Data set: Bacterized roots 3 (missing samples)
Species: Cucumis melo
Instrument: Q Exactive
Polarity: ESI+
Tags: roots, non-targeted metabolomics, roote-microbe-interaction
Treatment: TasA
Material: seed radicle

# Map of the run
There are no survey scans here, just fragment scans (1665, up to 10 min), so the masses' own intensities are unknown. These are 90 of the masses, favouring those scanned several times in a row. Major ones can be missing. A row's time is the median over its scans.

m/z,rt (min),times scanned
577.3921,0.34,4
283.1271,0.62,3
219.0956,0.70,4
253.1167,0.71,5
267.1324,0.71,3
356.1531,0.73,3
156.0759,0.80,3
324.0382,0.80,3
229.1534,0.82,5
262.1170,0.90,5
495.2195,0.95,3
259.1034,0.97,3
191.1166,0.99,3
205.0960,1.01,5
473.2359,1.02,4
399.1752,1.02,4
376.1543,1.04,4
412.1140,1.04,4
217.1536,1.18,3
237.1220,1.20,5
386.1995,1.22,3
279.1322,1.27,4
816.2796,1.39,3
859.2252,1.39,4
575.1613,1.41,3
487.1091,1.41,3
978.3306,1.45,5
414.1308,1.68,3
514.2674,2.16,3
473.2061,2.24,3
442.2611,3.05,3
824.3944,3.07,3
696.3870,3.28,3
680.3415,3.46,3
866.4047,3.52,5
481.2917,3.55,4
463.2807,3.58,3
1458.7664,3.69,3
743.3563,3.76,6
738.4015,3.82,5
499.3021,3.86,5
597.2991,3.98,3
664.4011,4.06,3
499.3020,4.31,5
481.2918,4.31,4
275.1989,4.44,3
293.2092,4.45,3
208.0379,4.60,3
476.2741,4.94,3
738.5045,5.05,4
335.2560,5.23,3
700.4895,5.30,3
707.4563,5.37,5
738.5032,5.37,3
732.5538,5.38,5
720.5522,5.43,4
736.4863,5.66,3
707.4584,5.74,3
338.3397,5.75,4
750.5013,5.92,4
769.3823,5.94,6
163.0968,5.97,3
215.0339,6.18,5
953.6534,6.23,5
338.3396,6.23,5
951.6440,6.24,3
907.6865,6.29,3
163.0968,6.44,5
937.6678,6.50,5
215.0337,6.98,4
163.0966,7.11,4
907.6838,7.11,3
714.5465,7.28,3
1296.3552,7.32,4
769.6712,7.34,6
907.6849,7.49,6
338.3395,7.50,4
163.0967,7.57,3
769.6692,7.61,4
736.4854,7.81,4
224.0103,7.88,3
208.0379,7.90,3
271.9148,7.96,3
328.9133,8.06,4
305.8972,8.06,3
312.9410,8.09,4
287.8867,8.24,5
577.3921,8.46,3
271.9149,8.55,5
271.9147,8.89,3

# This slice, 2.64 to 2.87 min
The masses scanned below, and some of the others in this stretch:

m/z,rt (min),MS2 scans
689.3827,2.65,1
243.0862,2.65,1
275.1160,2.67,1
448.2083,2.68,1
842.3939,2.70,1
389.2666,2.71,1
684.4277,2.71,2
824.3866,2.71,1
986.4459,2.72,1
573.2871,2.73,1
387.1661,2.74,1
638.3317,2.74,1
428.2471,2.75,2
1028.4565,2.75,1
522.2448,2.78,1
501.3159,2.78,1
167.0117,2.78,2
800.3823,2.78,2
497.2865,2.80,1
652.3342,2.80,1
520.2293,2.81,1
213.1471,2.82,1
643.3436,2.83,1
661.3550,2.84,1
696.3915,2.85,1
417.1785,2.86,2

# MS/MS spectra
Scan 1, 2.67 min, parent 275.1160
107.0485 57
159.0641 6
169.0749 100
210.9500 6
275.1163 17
Likely formula C18H14N2O ([M+H]+, ion C18H15N2O+).
Peak formulas, by exact mass:
  m/z 275.1163 precursor
  m/z 169.0749 C11H9N2+
  m/z 107.0485 C7H7O+

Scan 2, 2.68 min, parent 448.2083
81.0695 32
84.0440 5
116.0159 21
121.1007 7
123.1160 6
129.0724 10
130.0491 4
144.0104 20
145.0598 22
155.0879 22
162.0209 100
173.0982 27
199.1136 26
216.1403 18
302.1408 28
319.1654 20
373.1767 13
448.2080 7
Likely formula C19H33N3O7S ([M+H]+, ion C19H34N3O7S+). Likely class: Carboxylic acids and derivatives.
Ranked candidates for C19H33N3O7S [M+H]+:
  CCCCCCC(CC=O)SCC(NC(=O)CCC(N)C(=O)O)C(=O)NCC(=O)O (43%)
  not listed (57%)
Peak formulas, by exact mass:
  m/z 448.2080 precursor
  m/z 373.1767 C17H29N2O5S+ loss of C2H5NO2
  m/z 319.1654 C14H27N2O4S+
  m/z 302.1408 C14H24NO4S+
  m/z 216.1403 C11H22NOS+
  m/z 199.1136 C11H19OS+
  m/z 173.0982 C9H17OS+
  m/z 162.0209 C5H8NO3S+
  m/z 155.0879 C9H15S+
  m/z 145.0598 C5H9N2O3+
  m/z 144.0104 C5H6NO2S+
  m/z 130.0491 C5H8NO3+
  m/z 129.0724 C7H13S+
  m/z 123.1160 C9H15+
  m/z 121.1007 C9H13+
  m/z 116.0159 C4H6NOS+
  m/z 84.0440 C4H6NO+
  m/z 81.0695 C6H9+

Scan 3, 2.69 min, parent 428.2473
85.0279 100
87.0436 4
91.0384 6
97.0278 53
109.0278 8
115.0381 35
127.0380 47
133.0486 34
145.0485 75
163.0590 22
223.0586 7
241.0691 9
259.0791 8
Likely formula C18H34O10 ([M+NH4]+, ion C18H38NO10+). Likely class: Fatty Acyls.
Peak formulas, by exact mass:
  m/z 223.0586 C11H11O5+
  m/z 163.0590 C6H11O5+
  m/z 145.0485 C6H9O4+
  m/z 133.0486 C5H9O4+
  m/z 127.0380 C6H7O3+
  m/z 115.0381 C5H7O3+
  m/z 109.0278 C6H5O2+
  m/z 97.0278 C5H5O2+
  m/z 91.0384 C3H7O3+
  m/z 87.0436 C4H7O2+
  m/z 85.0279 C4H5O2+

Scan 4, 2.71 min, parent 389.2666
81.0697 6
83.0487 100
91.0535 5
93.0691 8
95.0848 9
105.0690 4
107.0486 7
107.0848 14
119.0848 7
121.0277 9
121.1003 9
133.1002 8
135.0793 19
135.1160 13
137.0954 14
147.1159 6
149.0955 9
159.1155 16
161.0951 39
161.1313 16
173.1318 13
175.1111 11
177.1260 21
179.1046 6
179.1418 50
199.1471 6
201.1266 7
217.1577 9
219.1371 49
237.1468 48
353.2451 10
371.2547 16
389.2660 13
Composition C24H37O4+; not identified further.
Peak formulas, by exact mass:
  m/z 389.2660 precursor
  m/z 371.2547 C24H35O3+ loss of H2O
  m/z 353.2451 C24H33O2+ loss of 2 H2O
  m/z 237.1468 C14H21O3+
  m/z 219.1371 C14H19O2+
  m/z 217.1577 C15H21O+
  m/z 201.1266 C14H17O+
  m/z 199.1471 C15H19+
  m/z 179.1418 C12H19O+
  m/z 179.1046 C11H15O2+
  m/z 177.1260 C12H17O+
  m/z 175.1111 C12H15O+
  m/z 173.1318 C13H17+
  m/z 161.1313 C12H17+
  m/z 161.0951 C11H13O+
  m/z 159.1155 C12H15+
  m/z 149.0955 C10H13O+
  m/z 147.1159 C11H15+
  m/z 137.0954 C9H13O+
  m/z 135.1160 C10H15+
  m/z 135.0793 C9H11O+
  m/z 133.1002 C10H13+
  m/z 121.1003 C9H13+
  m/z 121.0277 C7H5O2+
  m/z 119.0848 C9H11+
  m/z 107.0848 C8H11+
  m/z 107.0486 C7H7O+
  m/z 105.0690 C8H9+
  m/z 95.0848 C7H11+
  m/z 93.0691 C7H9+
  m/z 91.0535 C7H7+
  m/z 83.0487 C5H7O+
  m/z 81.0697 C6H9+

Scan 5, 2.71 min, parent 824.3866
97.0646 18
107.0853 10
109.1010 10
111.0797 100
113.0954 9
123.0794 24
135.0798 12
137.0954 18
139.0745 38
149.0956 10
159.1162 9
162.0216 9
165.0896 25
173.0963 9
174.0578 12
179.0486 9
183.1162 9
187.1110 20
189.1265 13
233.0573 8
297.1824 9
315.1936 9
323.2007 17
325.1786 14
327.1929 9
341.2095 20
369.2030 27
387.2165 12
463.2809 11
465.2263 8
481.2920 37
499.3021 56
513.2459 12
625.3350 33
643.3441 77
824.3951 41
By mass alone: 159.1162 C12H15+, 149.0956 C10H13O+, 137.0954 C9H13O+, 135.0798 C9H11O+, 113.0954 C7H13O+, 111.0797 C7H11O+, 109.1010 C8H13+, 107.0853 C8H11+, 97.0646 C6H9O+.

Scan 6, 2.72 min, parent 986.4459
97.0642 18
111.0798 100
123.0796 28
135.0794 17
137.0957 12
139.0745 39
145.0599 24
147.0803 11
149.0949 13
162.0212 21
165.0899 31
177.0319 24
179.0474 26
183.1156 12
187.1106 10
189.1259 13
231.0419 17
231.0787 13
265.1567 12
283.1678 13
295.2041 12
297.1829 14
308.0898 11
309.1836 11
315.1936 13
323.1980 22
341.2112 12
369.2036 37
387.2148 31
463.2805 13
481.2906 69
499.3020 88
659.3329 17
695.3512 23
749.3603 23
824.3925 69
Neutral losses: C6H10O5 to 824.3925. By mass alone: 145.0599 C5H9N2O3+, 137.0957 C9H13O+, 135.0794 C9H11O+, 123.0796 C8H11O+, 111.0798 C7H11O+, 97.0642 C6H9O+.

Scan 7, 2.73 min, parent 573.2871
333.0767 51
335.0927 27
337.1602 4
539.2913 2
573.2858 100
Likely formula C26H46O12 ([M+Na]+, ion C26H46NaO12+).
Peak formulas, by exact mass:
  m/z 573.2858 precursor
  m/z 337.1602 C16H26NaO6+
  m/z 335.0927 C11H20NaO10+
  m/z 333.0767 C11H18NaO10+

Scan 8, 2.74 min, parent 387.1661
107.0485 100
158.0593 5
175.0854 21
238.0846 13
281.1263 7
Best ion formula, uncertain: C24H23N2O3+.
Peak formulas, by exact mass:
  m/z 281.1263 C17H17N2O2+
  m/z 238.0846 C15H12NO2+
  m/z 175.0854 C10H11N2O+
  m/z 158.0593 C10H8NO+
  m/z 107.0485 C7H7O+

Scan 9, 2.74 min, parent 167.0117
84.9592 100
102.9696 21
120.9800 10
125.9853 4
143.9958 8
Likely inorganic or metal-containing ion.

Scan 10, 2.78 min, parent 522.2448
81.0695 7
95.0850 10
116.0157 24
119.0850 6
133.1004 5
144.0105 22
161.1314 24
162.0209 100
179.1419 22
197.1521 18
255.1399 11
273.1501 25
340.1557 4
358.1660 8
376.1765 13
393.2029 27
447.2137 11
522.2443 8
Likely formula C22H39N3O9S ([M+H]+, ion C22H40N3O9S+). Likely class: Carboxylic acids and derivatives.
Ranked candidates for C22H39N3O9S [M+H]+:
  NC(CCC(=O)NC(CSC(CCCCCCCCCO)CC(=O)O)C(=O)NCC(=O)O)C(=O)O (in silico) (17%)
  not listed (83%)
Peak formulas, by exact mass:
  m/z 522.2443 precursor
  m/z 447.2137 C20H35N2O7S+ loss of C2H5NO2
  m/z 393.2029 C17H33N2O6S+
  m/z 376.1765 C17H30NO6S+
  m/z 358.1660 C17H28NO5S+
  m/z 340.1557 C17H26NO4S+
  m/z 273.1501 C14H25O3S+
  m/z 255.1399 C14H23O2S+
  m/z 197.1521 C12H21O2+
  m/z 179.1419 C12H19O+
  m/z 162.0209 C5H8NO3S+
  m/z 161.1314 C12H17+
  m/z 144.0105 C5H6NO2S+
  m/z 133.1004 C10H13+
  m/z 119.0850 C9H11+
  m/z 116.0157 C4H6NOS+
  m/z 95.0850 C7H11+
  m/z 81.0695 C6H9+

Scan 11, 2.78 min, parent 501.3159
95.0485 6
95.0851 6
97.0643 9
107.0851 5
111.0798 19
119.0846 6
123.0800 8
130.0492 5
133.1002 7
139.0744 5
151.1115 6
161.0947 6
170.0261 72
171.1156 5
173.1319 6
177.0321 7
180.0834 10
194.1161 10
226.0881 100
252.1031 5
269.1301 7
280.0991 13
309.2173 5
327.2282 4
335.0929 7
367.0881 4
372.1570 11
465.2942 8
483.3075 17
Composition C30H45O6+; not identified further. May be an in-source fragment. Some main peaks are unassigned, so the spectrum may be mixed.

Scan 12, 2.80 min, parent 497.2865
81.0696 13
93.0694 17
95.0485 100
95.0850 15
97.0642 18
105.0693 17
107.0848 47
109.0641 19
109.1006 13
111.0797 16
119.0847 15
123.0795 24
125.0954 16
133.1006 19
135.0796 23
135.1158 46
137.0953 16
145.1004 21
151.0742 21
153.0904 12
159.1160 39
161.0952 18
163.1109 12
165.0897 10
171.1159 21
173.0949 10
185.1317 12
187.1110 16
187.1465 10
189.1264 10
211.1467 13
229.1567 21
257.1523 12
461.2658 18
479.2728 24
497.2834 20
Composition C30H41O6+; not identified further.
Ranked candidates:
  Cucurbitacin I, CC(C)(O)C=CC(=O)C(C)(O)C1C(O)CC2(C)C3CC=C4C(C=C(O)C(=O)C4(C)C)C3(C)C(=O)CC12C as [M+H-H2O]+ (10%)
  Laulimalide, C=C1CC(C)CC2CC=CC(CC=CC(=O)OC(C(O)C=CC3CC(C)=CCO3)CC3OC3C(O)C1)O2 as [M+H-H2O]+ (9%)
  25-deacetylcucurbitacin A, CC(C)(O)C=CC(=O)C(C)(O)C1C(O)CC2(C)C3CC=C4C(CC(O)C(=O)C4(C)C)C3(CO)C(=O)CC12C as [M+H-2H2O]+ (5%)
  C=C1CC(O)C=CCC(C(O)C=CC2CC(C)=CCO2)OC(=O)C#CCC2C=CCC(CC(C)C1)O2 as [M+H]+ (3%)
  not listed (73%)
Peak formulas, by exact mass:
  m/z 497.2834 precursor
  m/z 461.2658 C30H37O4+ loss of 2 H2O
  m/z 257.1523 C17H21O2+
  m/z 229.1567 C16H21O+
  m/z 211.1467 C16H19+
  m/z 189.1264 C13H17O+
  m/z 187.1465 C14H19+
  m/z 187.1110 C13H15O+
  m/z 185.1317 C14H17+
  m/z 173.0949 C12H13O+
  m/z 171.1159 C13H15+
  m/z 165.0897 C10H13O2+
  m/z 163.1109 C11H15O+
  m/z 161.0952 C11H13O+
  m/z 159.1160 C12H15+
  m/z 153.0904 C9H13O2+
  m/z 151.0742 C9H11O2+
  m/z 145.1004 C11H13+
  m/z 137.0953 C9H13O+
  m/z 135.1158 C10H15+
  m/z 135.0796 C9H11O+
  m/z 133.1006 C10H13+
  m/z 125.0954 C8H13O+
  m/z 123.0795 C8H11O+
  m/z 119.0847 C9H11+
  m/z 111.0797 C7H11O+
  m/z 109.1006 C8H13+
  m/z 109.0641 C7H9O+
  m/z 107.0848 C8H11+
  m/z 105.0693 C8H9+
  m/z 97.0642 C6H9O+
  m/z 95.0850 C7H11+
  m/z 95.0485 C6H7O+
  m/z 93.0694 C7H9+
  m/z 81.0696 C6H9+

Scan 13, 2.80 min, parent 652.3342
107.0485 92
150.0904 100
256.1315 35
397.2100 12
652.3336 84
By mass alone: 150.0904 C9H12NO+, 107.0485 C7H7O+.

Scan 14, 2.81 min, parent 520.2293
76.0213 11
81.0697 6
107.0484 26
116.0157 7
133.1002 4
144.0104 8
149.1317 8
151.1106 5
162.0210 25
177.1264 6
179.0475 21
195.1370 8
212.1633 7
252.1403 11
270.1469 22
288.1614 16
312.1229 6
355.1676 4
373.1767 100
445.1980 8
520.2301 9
Likely formula C22H37N3O9S ([M+H]+, ion C22H38N3O9S+). Likely class: Carboxylic acids and derivatives.
Peak formulas, by exact mass:
  m/z 520.2301 precursor
  m/z 445.1980 C20H33N2O7S+ loss of C2H5NO2
  m/z 373.1767 C17H29N2O5S+
  m/z 312.1229 C15H22NO4S+
  m/z 288.1614 C14H26NO3S+
  m/z 252.1403 C14H22NOS+
  m/z 212.1633 C12H22NO2+
  m/z 195.1370 C12H19O2+
  m/z 177.1264 C12H17O+
  m/z 162.0210 C5H8NO3S+
  m/z 151.1106 C10H15O+
  m/z 149.1317 C11H17+
  m/z 144.0104 C5H6NO2S+
  m/z 133.1002 C10H13+
  m/z 116.0157 C4H6NOS+
  m/z 107.0484 C7H7O+
  m/z 81.0697 C6H9+
  m/z 76.0213 C2H6NS+

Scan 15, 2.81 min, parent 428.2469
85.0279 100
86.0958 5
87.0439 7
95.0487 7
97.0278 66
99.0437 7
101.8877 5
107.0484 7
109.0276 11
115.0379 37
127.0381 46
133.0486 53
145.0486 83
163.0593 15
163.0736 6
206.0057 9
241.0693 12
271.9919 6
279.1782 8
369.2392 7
Likely formula C18H34O10 ([M+NH4]+, ion C18H38NO10+). Likely class: Fatty Acyls.
Peak formulas, by exact mass:
  m/z 279.1782 C13H27O6+
  m/z 163.0736 C10H11O2+
  m/z 163.0593 C6H11O5+
  m/z 145.0486 C6H9O4+
  m/z 133.0486 C5H9O4+
  m/z 127.0381 C6H7O3+
  m/z 115.0379 C5H7O3+
  m/z 109.0276 C6H5O2+
  m/z 107.0484 C7H7O+
  m/z 99.0437 C5H7O2+
  m/z 97.0278 C5H5O2+
  m/z 95.0487 C6H7O+
  m/z 87.0439 C4H7O2+
  m/z 85.0279 C4H5O2+

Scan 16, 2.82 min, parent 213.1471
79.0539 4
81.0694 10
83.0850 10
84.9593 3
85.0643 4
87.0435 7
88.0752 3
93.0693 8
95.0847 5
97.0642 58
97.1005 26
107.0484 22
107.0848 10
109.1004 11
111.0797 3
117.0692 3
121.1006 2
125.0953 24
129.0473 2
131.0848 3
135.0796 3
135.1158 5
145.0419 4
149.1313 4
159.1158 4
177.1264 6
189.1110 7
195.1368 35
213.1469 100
Composition C12H21O3+; not identified further.
Peak formulas, by exact mass:
  m/z 213.1469 precursor
  m/z 195.1368 C12H19O2+ loss of H2O
  m/z 177.1264 C12H17O+ loss of 2 H2O
  m/z 159.1158 C12H15+ loss of 3 H2O
  m/z 149.1313 C11H17+ loss of CH2O2 + H2O
  m/z 135.1158 C10H15+ loss of C2H6O3
  m/z 135.0796 C9H11O+
  m/z 131.0848 C10H11+
  m/z 125.0953 C8H13O+ loss of C4H8O2
  m/z 121.1006 C9H13+ loss of C3H8O3
  m/z 117.0692 C9H9+
  m/z 111.0797 C7H11O+
  m/z 109.1004 C8H13+
  m/z 107.0848 C8H11+
  m/z 107.0484 C7H7O+
  m/z 97.1005 C7H13+
  m/z 97.0642 C6H9O+
  m/z 95.0847 C7H11+
  m/z 93.0693 C7H9+
  m/z 87.0435 C4H7O2+
  m/z 85.0643 C5H9O+
  m/z 83.0850 C6H11+
  m/z 81.0694 C6H9+
  m/z 79.0539 C6H7+

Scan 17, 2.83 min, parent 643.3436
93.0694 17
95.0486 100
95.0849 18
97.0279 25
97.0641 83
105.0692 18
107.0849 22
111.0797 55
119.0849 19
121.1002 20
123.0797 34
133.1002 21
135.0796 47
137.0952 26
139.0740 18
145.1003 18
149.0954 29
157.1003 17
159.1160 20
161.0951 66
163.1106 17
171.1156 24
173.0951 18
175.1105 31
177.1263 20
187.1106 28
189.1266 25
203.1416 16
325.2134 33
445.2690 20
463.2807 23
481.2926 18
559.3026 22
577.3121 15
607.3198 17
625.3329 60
Composition C36H51O10+; not identified further. Likely class: Steroids and steroid derivatives.
Peak formulas, by exact mass:
  m/z 625.3329 C36H49O9+ loss of H2O
  m/z 607.3198 C36H47O8+ loss of 2 H2O
  m/z 577.3121 C35H45O7+
  m/z 559.3026 C35H43O6+
  m/z 481.2926 C30H41O5+
  m/z 463.2807 C30H39O4+
  m/z 445.2690 C30H37O3+
  m/z 325.2134 C22H29O2+
  m/z 203.1416 C14H19O+
  m/z 189.1266 C13H17O+
  m/z 187.1106 C13H15O+
  m/z 177.1263 C12H17O+
  m/z 175.1105 C12H15O+
  m/z 173.0951 C12H13O+
  m/z 171.1156 C13H15+
  m/z 163.1106 C11H15O+
  m/z 161.0951 C11H13O+
  m/z 159.1160 C12H15+
  m/z 157.1003 C12H13+
  m/z 149.0954 C10H13O+
  m/z 145.1003 C11H13+
  m/z 139.0740 C8H11O2+
  m/z 137.0952 C9H13O+
  m/z 135.0796 C9H11O+
  m/z 133.1002 C10H13+
  m/z 123.0797 C8H11O+
  m/z 121.1002 C9H13+
  m/z 119.0849 C9H11+
  m/z 111.0797 C7H11O+
  m/z 107.0849 C8H11+
  m/z 105.0692 C8H9+
  m/z 97.0641 C6H9O+
  m/z 97.0279 C5H5O2+
  m/z 95.0849 C7H11+
  m/z 95.0486 C6H7O+
  m/z 93.0694 C7H9+

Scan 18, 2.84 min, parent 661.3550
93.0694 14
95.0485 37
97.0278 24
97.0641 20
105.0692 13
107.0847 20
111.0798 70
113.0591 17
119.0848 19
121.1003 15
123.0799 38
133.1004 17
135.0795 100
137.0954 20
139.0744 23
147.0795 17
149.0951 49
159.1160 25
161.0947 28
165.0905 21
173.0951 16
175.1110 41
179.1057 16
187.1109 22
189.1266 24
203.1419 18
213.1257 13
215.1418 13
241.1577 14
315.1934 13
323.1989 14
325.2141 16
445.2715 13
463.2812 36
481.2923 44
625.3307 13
Composition C36H53O11+; not identified further.
Peak formulas, by exact mass:
  m/z 625.3307 C36H49O9+ loss of 2 H2O
  m/z 481.2923 C30H41O5+
  m/z 463.2812 C30H39O4+
  m/z 325.2141 C22H29O2+
  m/z 323.1989 C22H27O2+
  m/z 315.1934 C20H27O3+
  m/z 241.1577 C17H21O+
  m/z 215.1418 C15H19O+
  m/z 213.1257 C15H17O+
  m/z 203.1419 C14H19O+
  m/z 189.1266 C13H17O+
  m/z 187.1109 C13H15O+
  m/z 179.1057 C11H15O2+
  m/z 175.1110 C12H15O+
  m/z 173.0951 C12H13O+
  m/z 165.0905 C10H13O2+
  m/z 161.0947 C11H13O+
  m/z 159.1160 C12H15+
  m/z 149.0951 C10H13O+
  m/z 147.0795 C10H11O+
  m/z 139.0744 C8H11O2+
  m/z 137.0954 C9H13O+
  m/z 135.0795 C9H11O+
  m/z 133.1004 C10H13+
  m/z 123.0799 C8H11O+
  m/z 121.1003 C9H13+
  m/z 119.0848 C9H11+
  m/z 113.0591 C6H9O2+
  m/z 111.0798 C7H11O+
  m/z 107.0847 C8H11+
  m/z 105.0692 C8H9+
  m/z 97.0641 C6H9O+
  m/z 97.0278 C5H5O2+
  m/z 95.0485 C6H7O+
  m/z 93.0694 C7H9+

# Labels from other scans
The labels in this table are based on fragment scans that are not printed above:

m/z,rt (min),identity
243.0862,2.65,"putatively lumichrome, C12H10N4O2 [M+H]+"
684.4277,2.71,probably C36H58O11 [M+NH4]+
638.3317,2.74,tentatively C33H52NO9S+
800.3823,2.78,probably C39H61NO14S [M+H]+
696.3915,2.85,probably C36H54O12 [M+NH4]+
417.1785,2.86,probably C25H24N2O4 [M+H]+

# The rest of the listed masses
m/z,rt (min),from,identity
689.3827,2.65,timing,probably [M+Na]+ of the molecule that gives 684.4277 (C36H58O11)
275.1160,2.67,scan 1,probably C18H14N2O [M+H]+
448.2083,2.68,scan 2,probably C19H33N3O7S [M+H]+
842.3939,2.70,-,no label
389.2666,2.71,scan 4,C24H37O4+
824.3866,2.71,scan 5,no label
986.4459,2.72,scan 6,no label
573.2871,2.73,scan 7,probably C26H46O12 [M+Na]+
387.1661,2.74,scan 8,tentatively C24H23N2O3+
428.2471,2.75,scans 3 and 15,probably C18H34O10 [M+NH4]+
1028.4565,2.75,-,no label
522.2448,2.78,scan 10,probably C22H39N3O9S [M+H]+
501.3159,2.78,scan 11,probably C30H45O6+ (the spectrum may be mixed)
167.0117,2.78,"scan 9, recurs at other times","probably an inorganic or metal-containing ion (perhaps background, or a peak's tail)"
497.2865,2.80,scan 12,C30H41O6+
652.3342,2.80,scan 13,no label
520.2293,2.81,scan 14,probably C22H37N3O9S [M+H]+
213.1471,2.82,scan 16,C12H21O3+
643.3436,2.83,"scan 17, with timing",probably [M+H-2H2O]+ of the molecule that gives 696.3915 (C36H54O12)
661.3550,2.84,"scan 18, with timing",probably [M+H-H2O]+ of the molecule that gives 696.3915 (C36H54O12)

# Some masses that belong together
- At 2.71 min, 2 masses probably come from one molecule, C36H58O11: 684.4277 [M+NH4]+ and 689.3827 [M+Na]+.
- At 2.85 min, 3 masses probably come from one molecule, C36H54O12: 696.3915 [M+NH4]+, 661.3550 [M+H-H2O]+ and 643.3436 [M+H-2H2O]+.